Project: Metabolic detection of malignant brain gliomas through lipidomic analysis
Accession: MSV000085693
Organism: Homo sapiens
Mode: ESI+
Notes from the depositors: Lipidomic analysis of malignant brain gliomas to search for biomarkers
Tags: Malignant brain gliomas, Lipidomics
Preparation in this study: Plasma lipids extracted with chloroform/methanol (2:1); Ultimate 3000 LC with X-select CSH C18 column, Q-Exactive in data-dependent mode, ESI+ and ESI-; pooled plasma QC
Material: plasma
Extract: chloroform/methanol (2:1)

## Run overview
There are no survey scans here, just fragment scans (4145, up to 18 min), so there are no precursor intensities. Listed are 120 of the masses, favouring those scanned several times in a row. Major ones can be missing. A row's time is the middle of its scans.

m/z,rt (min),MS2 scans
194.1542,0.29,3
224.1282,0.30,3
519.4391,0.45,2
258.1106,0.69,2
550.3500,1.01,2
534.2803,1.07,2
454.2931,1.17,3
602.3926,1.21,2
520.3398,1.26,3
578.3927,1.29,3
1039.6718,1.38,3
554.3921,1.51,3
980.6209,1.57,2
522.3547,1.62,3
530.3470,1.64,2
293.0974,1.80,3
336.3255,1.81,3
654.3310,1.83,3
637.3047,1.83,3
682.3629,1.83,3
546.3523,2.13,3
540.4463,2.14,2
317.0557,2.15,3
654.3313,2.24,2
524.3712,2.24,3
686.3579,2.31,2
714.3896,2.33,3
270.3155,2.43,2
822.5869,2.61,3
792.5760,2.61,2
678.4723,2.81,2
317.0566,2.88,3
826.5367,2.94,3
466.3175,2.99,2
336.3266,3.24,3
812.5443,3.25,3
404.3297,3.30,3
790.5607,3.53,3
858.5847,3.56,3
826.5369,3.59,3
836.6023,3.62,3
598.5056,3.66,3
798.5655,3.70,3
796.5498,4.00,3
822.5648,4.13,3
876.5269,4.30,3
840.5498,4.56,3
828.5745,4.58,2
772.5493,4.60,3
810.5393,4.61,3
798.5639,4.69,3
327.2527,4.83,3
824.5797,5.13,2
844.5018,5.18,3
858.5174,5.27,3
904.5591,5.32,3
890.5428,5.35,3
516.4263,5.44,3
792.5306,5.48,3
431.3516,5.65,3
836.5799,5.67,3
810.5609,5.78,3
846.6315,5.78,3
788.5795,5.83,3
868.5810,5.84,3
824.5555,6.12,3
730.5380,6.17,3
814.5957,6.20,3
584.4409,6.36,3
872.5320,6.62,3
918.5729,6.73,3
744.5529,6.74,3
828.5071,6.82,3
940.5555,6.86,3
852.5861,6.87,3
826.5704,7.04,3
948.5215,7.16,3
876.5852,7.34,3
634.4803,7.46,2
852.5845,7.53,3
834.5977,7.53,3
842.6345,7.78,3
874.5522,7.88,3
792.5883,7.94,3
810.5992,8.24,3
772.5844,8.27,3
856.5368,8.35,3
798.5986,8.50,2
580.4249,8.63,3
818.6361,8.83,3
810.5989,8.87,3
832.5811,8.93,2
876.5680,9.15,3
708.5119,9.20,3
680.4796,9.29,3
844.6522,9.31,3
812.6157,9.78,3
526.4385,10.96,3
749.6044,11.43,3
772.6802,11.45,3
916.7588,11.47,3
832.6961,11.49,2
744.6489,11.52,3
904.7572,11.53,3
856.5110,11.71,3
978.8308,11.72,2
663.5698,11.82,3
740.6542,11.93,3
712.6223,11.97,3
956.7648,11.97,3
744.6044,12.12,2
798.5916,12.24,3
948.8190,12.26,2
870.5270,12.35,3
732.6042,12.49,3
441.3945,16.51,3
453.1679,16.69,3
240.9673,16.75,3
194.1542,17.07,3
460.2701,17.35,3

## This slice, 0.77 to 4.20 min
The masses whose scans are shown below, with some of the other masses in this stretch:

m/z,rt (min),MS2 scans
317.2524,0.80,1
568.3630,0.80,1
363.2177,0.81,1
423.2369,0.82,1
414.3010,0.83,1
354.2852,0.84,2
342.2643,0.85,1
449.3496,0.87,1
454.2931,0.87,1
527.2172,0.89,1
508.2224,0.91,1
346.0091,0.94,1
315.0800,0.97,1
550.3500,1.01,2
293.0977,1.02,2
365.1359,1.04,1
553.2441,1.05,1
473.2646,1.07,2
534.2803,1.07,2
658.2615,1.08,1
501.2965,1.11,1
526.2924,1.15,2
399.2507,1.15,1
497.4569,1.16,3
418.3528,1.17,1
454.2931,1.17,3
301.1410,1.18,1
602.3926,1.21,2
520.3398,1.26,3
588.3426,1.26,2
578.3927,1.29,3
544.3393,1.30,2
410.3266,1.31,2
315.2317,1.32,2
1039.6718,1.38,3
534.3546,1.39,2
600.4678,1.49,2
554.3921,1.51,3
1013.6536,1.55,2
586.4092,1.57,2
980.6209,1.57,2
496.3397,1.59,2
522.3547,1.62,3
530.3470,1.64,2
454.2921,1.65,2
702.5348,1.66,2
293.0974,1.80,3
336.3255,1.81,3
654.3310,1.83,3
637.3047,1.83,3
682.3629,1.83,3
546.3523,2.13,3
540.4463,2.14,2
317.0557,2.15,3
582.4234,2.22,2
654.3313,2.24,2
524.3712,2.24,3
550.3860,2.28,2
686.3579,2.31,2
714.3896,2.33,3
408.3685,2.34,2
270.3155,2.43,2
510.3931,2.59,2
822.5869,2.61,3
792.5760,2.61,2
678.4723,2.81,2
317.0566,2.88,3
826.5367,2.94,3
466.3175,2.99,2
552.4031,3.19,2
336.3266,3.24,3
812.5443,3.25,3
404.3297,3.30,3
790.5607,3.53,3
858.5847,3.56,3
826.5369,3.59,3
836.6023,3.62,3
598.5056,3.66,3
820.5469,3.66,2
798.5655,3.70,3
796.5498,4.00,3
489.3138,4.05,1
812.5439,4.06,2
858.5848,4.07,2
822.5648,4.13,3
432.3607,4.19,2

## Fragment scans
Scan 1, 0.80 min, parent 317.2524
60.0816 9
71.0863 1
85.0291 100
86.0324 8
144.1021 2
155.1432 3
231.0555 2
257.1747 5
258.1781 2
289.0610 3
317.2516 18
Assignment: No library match. No confident formula. Fragments with one fitting formula: 85.0291 C4H5O2+, 60.0816 C3H10N+. Commonly read as 85.0291 (the acylcarnitine marker), though other structures fit.

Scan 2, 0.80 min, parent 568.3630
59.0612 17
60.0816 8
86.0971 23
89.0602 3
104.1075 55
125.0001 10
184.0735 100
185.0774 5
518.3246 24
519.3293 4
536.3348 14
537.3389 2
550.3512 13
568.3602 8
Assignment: Likely formula C27H54NO9P ([M+H]+, ion C27H55NO9P+).
Fragment ions: 60.0816: C3H10N+; 86.0971: C5H12N+; 104.1075: C5H14NO+; 125.0001: C2H6O4P+; 518.3246: C26H49NO7P+; 536.3348: C26H51NO8P+ loss of CH4O; 550.3512: C27H53NO8P+ loss of H2O; 568.3602: precursor
Structure candidates for C27H54NO9P [M+H]+, most likely first: COC(=O)CCCCCCCCCCCCCCCCC(=O)OCC(O)COP(=O)([O-])OCC[N+](C)(C)C (in silico) 0.14; other 0.86

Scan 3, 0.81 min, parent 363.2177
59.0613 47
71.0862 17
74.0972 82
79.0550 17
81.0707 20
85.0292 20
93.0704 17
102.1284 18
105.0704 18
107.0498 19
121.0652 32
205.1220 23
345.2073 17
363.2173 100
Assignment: Ion formula probably C21H31O5+.
Fragment ions: 71.0862: C5H11+; 79.0550: C6H7+; 81.0707: C6H9+; 85.0292: C4H5O2+; 93.0704: C7H9+; 105.0704: C8H9+; 107.0498: C7H7O+; 121.0652: C8H9O+; 205.1220: C13H17O2+; 345.2073: C21H29O4+ loss of H2O; 363.2173: precursor

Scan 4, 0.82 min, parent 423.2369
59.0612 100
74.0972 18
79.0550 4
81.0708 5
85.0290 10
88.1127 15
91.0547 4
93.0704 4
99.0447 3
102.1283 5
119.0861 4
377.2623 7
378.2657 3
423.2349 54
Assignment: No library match. No confident formula. Fragments with one fitting formula: 102.1283 C6H16N+, 88.1127 C5H14N+, 85.0290 C4H5O2+, 81.0708 C6H9+, 74.0972 C4H12N+, 59.0612 C2H7N2+.

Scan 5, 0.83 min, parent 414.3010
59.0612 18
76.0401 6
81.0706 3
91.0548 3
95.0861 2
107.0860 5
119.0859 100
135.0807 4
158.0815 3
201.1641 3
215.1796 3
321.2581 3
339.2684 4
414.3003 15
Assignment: Ion formula C26H40NO3+; adduct and structure open.
Fragment ions: 76.0401: C2H6NO2+; 107.0860: C8H11+; 119.0859: C9H11+; 135.0807: C9H11O+; 414.3003: precursor

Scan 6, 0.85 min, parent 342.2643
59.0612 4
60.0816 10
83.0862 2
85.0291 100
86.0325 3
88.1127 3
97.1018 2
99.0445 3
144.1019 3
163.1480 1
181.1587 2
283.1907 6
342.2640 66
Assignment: CAR 12:1, C19H36NO4, [M]+ (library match). The chain is known only by its carbons and double bonds.
Fragment ions: 60.0816: C3H10N+; 85.0291: C4H5O2+; 144.1019: C7H14NO2+; 163.1480: C12H19+; 342.2640: precursor

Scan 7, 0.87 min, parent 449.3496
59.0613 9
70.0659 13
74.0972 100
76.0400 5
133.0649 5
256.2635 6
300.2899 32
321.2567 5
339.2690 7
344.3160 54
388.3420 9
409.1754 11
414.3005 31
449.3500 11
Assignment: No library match. No confident formula. Fragments with one fitting formula: 76.0400 C2H6NO2+, 74.0972 C4H12N+, 70.0659 C4H8N+, 59.0613 C2H7N2+.

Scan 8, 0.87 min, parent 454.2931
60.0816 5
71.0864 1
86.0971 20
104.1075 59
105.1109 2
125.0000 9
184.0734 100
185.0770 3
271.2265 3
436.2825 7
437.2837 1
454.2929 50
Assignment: lysophosphatidylcholine; LPC 13:0; C21H44NO7P; [M+H]+.
Fragment ions: 60.0816: C3H10N+; 86.0971: C5H12N+; 104.1075: C5H14NO+; 125.0000: C2H6O4P+; 436.2825: C21H43NO6P+ loss of H2O; 454.2929: precursor

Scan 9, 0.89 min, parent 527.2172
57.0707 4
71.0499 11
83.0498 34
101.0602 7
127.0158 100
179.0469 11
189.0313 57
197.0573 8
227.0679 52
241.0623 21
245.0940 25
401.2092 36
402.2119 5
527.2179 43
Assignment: Likely formula C22H40O10P2 ([M+H]+, ion C22H41O10P2+).
Fragment ions: 57.0707: C4H9+; 71.0499: C4H7O+; 83.0498: C5H7O+; 101.0602: C5H9O2+; 127.0158: C2H8O4P+; 179.0469: C6H12O4P+; 189.0313: C7H10O4P+; 197.0573: C6H14O5P+; 227.0679: C7H16O6P+; 241.0623: C11H14O4P+; 245.0940: C11H18O4P+; 401.2092: C20H34O6P+; 527.2179: precursor
Structure candidates for C22H40O10P2 [M+H]+, most likely first: COP(=O)(OC)OCC(CO)(CO)COP(=O)(OC)Oc1ccc(C(C)(C)C)cc1C(C)(C)C (in silico) 0.13; COP(=O)(OC)OCC(CO)(CO)COP(=O)(OC)Oc1c(C(C)(C)C)cccc1C(C)(C)C (in silico) 0.04; other 0.83

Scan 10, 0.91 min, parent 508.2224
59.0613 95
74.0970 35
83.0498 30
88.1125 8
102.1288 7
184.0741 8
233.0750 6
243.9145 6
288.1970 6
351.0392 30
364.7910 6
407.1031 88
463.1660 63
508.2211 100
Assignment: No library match. No confident formula. Losses from the precursor: C2H7N to 463.1660. Fragments with one fitting formula: 102.1288 C6H16N+, 88.1125 C5H14N+, 83.0498 C5H7O+, 74.0970 C4H12N+, 59.0613 C2H7N2+.

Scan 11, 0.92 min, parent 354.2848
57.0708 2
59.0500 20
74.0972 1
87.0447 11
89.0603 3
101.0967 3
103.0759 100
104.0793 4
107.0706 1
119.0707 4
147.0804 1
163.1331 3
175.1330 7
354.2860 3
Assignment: Likely formula C17H36O6 ([M+NH4]+, ion C17H40NO6+).
Fragment ions: 59.0500: C3H7O+; 87.0447: C4H7O2+; 103.0759: C5H11O2+; 175.1330: C9H19O3+; 354.2860: precursor
Structure candidates for C17H36O6 [M+NH4]+, most likely first: CCCCOCCOCCOCOCCOCCOCCCC 0.42; other 0.58

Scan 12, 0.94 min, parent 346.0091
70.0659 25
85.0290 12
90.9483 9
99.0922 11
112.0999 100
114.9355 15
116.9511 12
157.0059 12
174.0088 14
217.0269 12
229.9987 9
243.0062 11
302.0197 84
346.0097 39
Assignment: Likely iron adduct ion: FeC10H14N2O8+. This scan alone may not settle the call.

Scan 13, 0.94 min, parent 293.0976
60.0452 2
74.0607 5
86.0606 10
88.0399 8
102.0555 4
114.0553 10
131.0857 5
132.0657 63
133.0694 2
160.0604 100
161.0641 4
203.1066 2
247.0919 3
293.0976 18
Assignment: Neutral formula C10H16N2O8 ([M+H]+); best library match EDTA, SMILES O=C(O)CN(CCN(CC(=O)O)CC(=O)O)CC(=O)O.
Fragment ions: 60.0452: C2H6NO+; 74.0607: C3H8NO+; 86.0606: C4H8NO+; 88.0399: C3H6NO2+; 102.0555: C4H8NO2+; 114.0553: C5H8NO2+; 132.0657: C5H10NO3+; 160.0604: C6H10NO4+ (piece *CCN(CC(=O)O)CC(=O)O); 247.0919: C9H15N2O6+ loss of CH2O2; 293.0976: precursor

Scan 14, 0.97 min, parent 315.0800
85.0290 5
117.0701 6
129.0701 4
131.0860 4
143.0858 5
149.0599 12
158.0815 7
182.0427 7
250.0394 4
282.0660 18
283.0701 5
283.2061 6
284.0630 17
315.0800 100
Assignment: Elutes with scan 13, and the two masses fit one molecule, C10H16N2O8, as [M+H]+ there and [M+Na]+ here. So this ion is probably C10H16N2NaO8+.
Fragment ions: 85.0290: C4H5O2+; 117.0701: C9H9+; 129.0701: C10H9+; 131.0860: C10H11+; 149.0599: C9H9O2+; 158.0815: C7H12NO3+; 182.0427: C6H9NNaO4+; 284.0630: C9H13N2NaO7+•; 315.0800: precursor

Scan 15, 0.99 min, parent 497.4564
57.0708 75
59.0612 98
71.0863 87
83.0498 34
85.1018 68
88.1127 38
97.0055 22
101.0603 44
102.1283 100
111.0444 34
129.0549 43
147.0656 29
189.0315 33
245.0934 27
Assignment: Ion formula probably C31H61O4+.
Fragment ions: 57.0708: C4H9+; 71.0863: C5H11+; 83.0498: C5H7O+; 85.1018: C6H13+; 101.0603: C5H9O2+; 111.0444: C6H7O2+; 129.0549: C6H9O3+; 147.0656: C6H11O4+

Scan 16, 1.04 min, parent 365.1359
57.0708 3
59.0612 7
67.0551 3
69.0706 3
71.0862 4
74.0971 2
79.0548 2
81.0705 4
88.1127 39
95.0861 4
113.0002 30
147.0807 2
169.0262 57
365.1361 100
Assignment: Ion formula probably C20H22NaO5+. The call may need more than this one scan.
Fragment ions: 57.0708: C4H9+; 67.0551: C5H7+; 69.0706: C5H9+; 71.0862: C5H11+; 81.0705: C6H9+; 95.0861: C7H11+; 147.0807: C10H11O+; 169.0262: C9H6NaO2+; 365.1361: precursor

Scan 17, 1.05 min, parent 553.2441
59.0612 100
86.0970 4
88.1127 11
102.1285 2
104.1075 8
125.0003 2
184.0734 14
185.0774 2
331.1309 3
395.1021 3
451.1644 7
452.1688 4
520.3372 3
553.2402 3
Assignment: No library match. No confident formula. Fragments with one fitting formula: 104.1075 C5H14NO+, 88.1127 C5H14N+, 59.0612 C2H7N2+.

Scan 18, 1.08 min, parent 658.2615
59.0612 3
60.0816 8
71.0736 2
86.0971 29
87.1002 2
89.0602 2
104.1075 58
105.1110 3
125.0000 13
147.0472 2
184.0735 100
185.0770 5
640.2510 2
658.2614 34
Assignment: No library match. No confident formula. Fragments with one fitting formula: 104.1075 C5H14NO+, 86.0971 C5H12N+, 60.0816 C3H10N+. Commonly read as 104.1075 (choline), though other structures fit.

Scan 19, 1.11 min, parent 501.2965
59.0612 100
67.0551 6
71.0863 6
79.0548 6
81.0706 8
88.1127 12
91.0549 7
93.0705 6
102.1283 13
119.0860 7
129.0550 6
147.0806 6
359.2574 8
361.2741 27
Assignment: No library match. Ranked ion formulas (unconfirmed): C28H41N2O6+, score 0.13. Fragments with one fitting formula: 119.0860 C9H11+, 102.1283 C6H16N+, 93.0705 C7H9+, 91.0549 C7H7+, 88.1127 C5H14N+, 81.0706 C6H9+, 79.0548 C6H7+, 71.0863 C5H11+, 67.0551 C5H7+, 59.0612 C2H7N2+.

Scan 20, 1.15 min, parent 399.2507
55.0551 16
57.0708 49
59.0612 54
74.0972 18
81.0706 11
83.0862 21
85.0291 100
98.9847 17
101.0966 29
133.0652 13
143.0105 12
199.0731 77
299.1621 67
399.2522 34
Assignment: Tentatively Tri(butoxyethyl)phosphate, CCCCOCCOP(=O)(OCCOCCCC)OCCOCCCC (C18H39O7P, [M+H]+). Class: Organic phosphoric acids and derivatives.
Fragment ions: 55.0551: C4H7+; 57.0708: C4H9+; 81.0706: C6H9+; 83.0862: C6H11+; 85.0291: C4H5O2+; 98.9847: H4O4P+; 101.0966: C6H13O+; 133.0652: C9H9O+; 143.0105: C2H8O5P+; 199.0731: C6H16O5P+; 299.1621: C12H28O6P+; 399.2522: precursor
Structure candidates for C18H39O7P [M+H]+, most likely first: Tri(butoxyethyl)phosphate, CCCCOCCOP(=O)(OCCOCCCC)OCCOCCCC 0.56; other 0.44

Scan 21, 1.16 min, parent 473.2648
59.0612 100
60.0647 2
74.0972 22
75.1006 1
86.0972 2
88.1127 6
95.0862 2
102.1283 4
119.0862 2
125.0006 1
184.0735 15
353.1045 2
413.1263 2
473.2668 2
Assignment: Ion formula C22H43NaO7P+; adduct and structure open. Another ion of the same compound would help confirm this. Some main peaks are unassigned, so the spectrum may be mixed.

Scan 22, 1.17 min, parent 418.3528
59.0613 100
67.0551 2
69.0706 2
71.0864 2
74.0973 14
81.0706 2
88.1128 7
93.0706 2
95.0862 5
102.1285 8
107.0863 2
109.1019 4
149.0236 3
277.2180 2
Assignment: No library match. No confident formula. Fragments with one fitting formula: 102.1285 C6H16N+, 88.1128 C5H14N+, 74.0973 C4H12N+, 59.0613 C2H7N2+.

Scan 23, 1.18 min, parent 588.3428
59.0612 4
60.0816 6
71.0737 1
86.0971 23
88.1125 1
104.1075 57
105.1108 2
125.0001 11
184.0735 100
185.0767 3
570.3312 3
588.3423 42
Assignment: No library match. No confident formula. Fragments with one fitting formula: 104.1075 C5H14NO+, 86.0971 C5H12N+, 60.0816 C3H10N+. Commonly read as 104.1075 (choline), though other structures fit.

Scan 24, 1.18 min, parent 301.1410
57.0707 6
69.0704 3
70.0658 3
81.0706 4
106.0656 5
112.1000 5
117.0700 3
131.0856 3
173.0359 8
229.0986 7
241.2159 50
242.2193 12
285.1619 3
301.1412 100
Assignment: Ion formula probably C13H21N2O6+. The call may need more than this one scan.

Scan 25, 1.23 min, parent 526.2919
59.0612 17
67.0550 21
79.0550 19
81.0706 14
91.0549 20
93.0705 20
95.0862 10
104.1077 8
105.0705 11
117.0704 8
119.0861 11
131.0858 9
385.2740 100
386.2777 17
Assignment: Ion formula C27H45NO7P+; adduct and structure open.

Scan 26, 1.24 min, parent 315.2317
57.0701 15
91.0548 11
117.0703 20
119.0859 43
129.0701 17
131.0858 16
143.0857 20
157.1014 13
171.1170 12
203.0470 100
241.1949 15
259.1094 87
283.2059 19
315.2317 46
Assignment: Ion formula C21H31O2+; adduct and structure open.
Fragment ions: 57.0701: C4H9+; 91.0548: C7H7+; 117.0703: C9H9+; 119.0859: C9H11+; 129.0701: C10H9+; 131.0858: C10H11+; 143.0857: C11H11+; 157.1014: C12H13+; 171.1170: C13H15+; 241.1949: C18H25+ loss of C3H6O2; 283.2059: C20H27O+ loss of CH4O; 315.2317: precursor

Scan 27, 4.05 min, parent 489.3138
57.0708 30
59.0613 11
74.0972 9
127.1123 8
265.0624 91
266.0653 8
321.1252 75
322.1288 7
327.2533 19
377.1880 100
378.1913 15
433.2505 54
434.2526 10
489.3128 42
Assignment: Likely formula C29H45O4P ([M+H]+, ion C29H46O4P+).
Fragment ions: 57.0708: C4H9+; 127.1123: C8H15O+; 265.0624: C13H14O4P+; 321.1252: C17H22O4P+; 377.1880: C21H30O4P+; 433.2505: C25H38O4P+ loss of C4H8; 489.3128: precursor

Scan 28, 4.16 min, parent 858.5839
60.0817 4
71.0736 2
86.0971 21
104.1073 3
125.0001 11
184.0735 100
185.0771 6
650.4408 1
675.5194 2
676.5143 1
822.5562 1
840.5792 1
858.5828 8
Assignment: Ion formula probably C46H85NO11P+.
Fragment ions: 60.0817: C3H10N+; 86.0971: C5H12N+; 125.0001: C2H6O4P+; 858.5828: precursor

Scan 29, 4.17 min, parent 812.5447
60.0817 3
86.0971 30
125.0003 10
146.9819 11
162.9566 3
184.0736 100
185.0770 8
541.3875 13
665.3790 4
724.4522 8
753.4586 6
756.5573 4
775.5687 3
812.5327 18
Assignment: Ion formula C44H79NO10P+; adduct and structure open.
Fragment ions: 86.0971: C5H12N+; 125.0003: C2H6O4P+

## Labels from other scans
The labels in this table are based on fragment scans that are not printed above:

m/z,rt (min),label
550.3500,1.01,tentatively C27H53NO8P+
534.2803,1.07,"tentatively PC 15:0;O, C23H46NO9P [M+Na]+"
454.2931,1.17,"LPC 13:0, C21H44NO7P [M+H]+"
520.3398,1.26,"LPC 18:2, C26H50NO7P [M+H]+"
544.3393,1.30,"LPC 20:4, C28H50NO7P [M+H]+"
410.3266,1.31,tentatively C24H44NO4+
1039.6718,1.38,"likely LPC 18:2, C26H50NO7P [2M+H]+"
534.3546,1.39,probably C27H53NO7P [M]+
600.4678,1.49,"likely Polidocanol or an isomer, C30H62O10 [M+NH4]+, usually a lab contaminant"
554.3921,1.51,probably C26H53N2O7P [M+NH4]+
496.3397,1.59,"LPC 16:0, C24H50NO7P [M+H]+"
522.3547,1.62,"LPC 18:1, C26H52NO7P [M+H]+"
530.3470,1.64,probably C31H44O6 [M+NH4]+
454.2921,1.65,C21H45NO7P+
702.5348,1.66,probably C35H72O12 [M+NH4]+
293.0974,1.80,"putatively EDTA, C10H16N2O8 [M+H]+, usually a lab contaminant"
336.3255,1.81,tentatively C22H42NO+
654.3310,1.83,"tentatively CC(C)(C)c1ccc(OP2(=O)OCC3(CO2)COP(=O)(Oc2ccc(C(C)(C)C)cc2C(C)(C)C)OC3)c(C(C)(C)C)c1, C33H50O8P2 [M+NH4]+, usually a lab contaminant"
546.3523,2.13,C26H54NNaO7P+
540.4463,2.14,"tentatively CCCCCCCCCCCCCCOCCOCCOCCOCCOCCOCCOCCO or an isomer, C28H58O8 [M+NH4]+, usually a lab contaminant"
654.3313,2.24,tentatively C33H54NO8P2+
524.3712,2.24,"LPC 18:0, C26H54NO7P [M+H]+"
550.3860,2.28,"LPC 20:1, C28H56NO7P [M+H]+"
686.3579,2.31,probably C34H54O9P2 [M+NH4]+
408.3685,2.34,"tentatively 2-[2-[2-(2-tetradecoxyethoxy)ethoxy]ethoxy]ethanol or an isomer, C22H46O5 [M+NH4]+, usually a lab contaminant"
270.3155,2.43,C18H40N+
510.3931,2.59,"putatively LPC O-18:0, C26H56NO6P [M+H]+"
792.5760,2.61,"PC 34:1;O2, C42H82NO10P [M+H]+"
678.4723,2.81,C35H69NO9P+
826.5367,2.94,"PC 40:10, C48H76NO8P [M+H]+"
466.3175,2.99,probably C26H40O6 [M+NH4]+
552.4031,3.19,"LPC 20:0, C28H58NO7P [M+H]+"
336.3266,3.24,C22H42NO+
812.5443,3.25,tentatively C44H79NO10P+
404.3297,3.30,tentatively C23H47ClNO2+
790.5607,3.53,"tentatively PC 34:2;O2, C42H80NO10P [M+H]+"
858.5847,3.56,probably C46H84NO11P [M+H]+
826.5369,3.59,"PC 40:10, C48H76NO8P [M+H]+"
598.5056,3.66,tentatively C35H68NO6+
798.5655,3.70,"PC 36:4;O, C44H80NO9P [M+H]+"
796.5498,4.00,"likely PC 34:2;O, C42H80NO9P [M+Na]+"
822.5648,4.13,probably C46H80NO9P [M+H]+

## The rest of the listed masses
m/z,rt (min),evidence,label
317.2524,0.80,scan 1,not assigned
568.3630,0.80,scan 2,probably C27H54NO9P [M+H]+
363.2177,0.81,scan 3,tentatively C21H31O5+
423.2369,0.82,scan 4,not assigned
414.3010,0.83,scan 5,C26H40NO3+
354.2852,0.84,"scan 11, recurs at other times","probably C17H36O6 [M+NH4]+ (perhaps background, or a peak's tail)"
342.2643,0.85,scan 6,"putatively CAR 12:1, C19H36NO4 [M]+"
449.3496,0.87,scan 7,not assigned
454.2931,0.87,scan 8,"LPC 13:0, C21H44NO7P [M+H]+"
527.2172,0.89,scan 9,probably C22H40O10P2 [M+H]+
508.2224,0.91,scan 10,not assigned
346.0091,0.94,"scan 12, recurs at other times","probably an iron adduct ion (perhaps background, or a peak's tail)"
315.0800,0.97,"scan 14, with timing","probably [M+Na]+ of the molecule that gives 293.0977 (putatively EDTA), usually a lab contaminant"
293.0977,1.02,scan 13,"putatively EDTA, C10H16N2O8 [M+H]+, usually a lab contaminant"
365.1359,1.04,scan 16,tentatively C20H22NaO5+
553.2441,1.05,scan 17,not assigned
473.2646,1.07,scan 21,probably C22H43NaO7P+ (the spectrum may be mixed)
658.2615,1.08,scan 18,not assigned
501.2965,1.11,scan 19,not assigned
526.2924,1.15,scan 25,probably C27H45NO7P+
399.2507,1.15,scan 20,"tentatively Tri(butoxyethyl)phosphate, C18H39O7P [M+H]+, usually a lab contaminant"
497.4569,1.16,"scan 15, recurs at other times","tentatively C31H61O4+ (perhaps background, or a peak's tail)"
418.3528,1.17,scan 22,not assigned
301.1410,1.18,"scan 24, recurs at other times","tentatively C13H21N2O6+ (perhaps background, or a peak's tail)"
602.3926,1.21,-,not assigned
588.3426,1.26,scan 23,not assigned
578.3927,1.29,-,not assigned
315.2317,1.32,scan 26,C21H31O2+
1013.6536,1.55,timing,probably [2M+Na]+ of the molecule that gives 496.3397 (LPC 16:0)
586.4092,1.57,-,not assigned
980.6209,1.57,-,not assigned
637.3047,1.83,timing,"probably [M+H]+ of the molecule that gives 654.3310 (C33H50O8P2), usually a lab contaminant"
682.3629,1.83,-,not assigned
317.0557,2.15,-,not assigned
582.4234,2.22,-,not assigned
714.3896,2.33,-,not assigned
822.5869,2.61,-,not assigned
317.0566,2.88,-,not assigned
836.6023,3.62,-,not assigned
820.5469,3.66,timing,probably [M+Na]+ of the molecule that gives 798.5655 (PC 36:4;O)
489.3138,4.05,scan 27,probably C29H45O4P [M+H]+
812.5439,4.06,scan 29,C44H79NO10P+
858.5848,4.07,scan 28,tentatively C46H85NO11P+
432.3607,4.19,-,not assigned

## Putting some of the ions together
- At 1.02 min, 2 masses probably come from one molecule, putatively EDTA (C10H16N2O8), usually a lab contaminant: 293.0977 [M+H]+ and 315.0800 [M+Na]+.
- At 1.59 min, 2 masses probably come from one molecule, LPC 16:0 (C24H50NO7P): 496.3397 [M+H]+ and 1013.6536 [2M+Na]+.
- At 1.83 min, 2 masses probably come from one molecule, tentatively CC(C)(C)c1ccc(OP2(=O)OCC3(CO2)COP(=O)(Oc2ccc(C(C)(C)C)cc2C(C)(C)C)OC3)c(C(C)(C)C)c1 (C33H50O8P2), usually a lab contaminant: 654.3310 [M+NH4]+ and 637.3047 [M+H]+.
- At 3.70 min, 2 masses probably come from one molecule, PC 36:4;O (C44H80NO9P): 798.5655 [M+H]+ and 820.5469 [M+Na]+.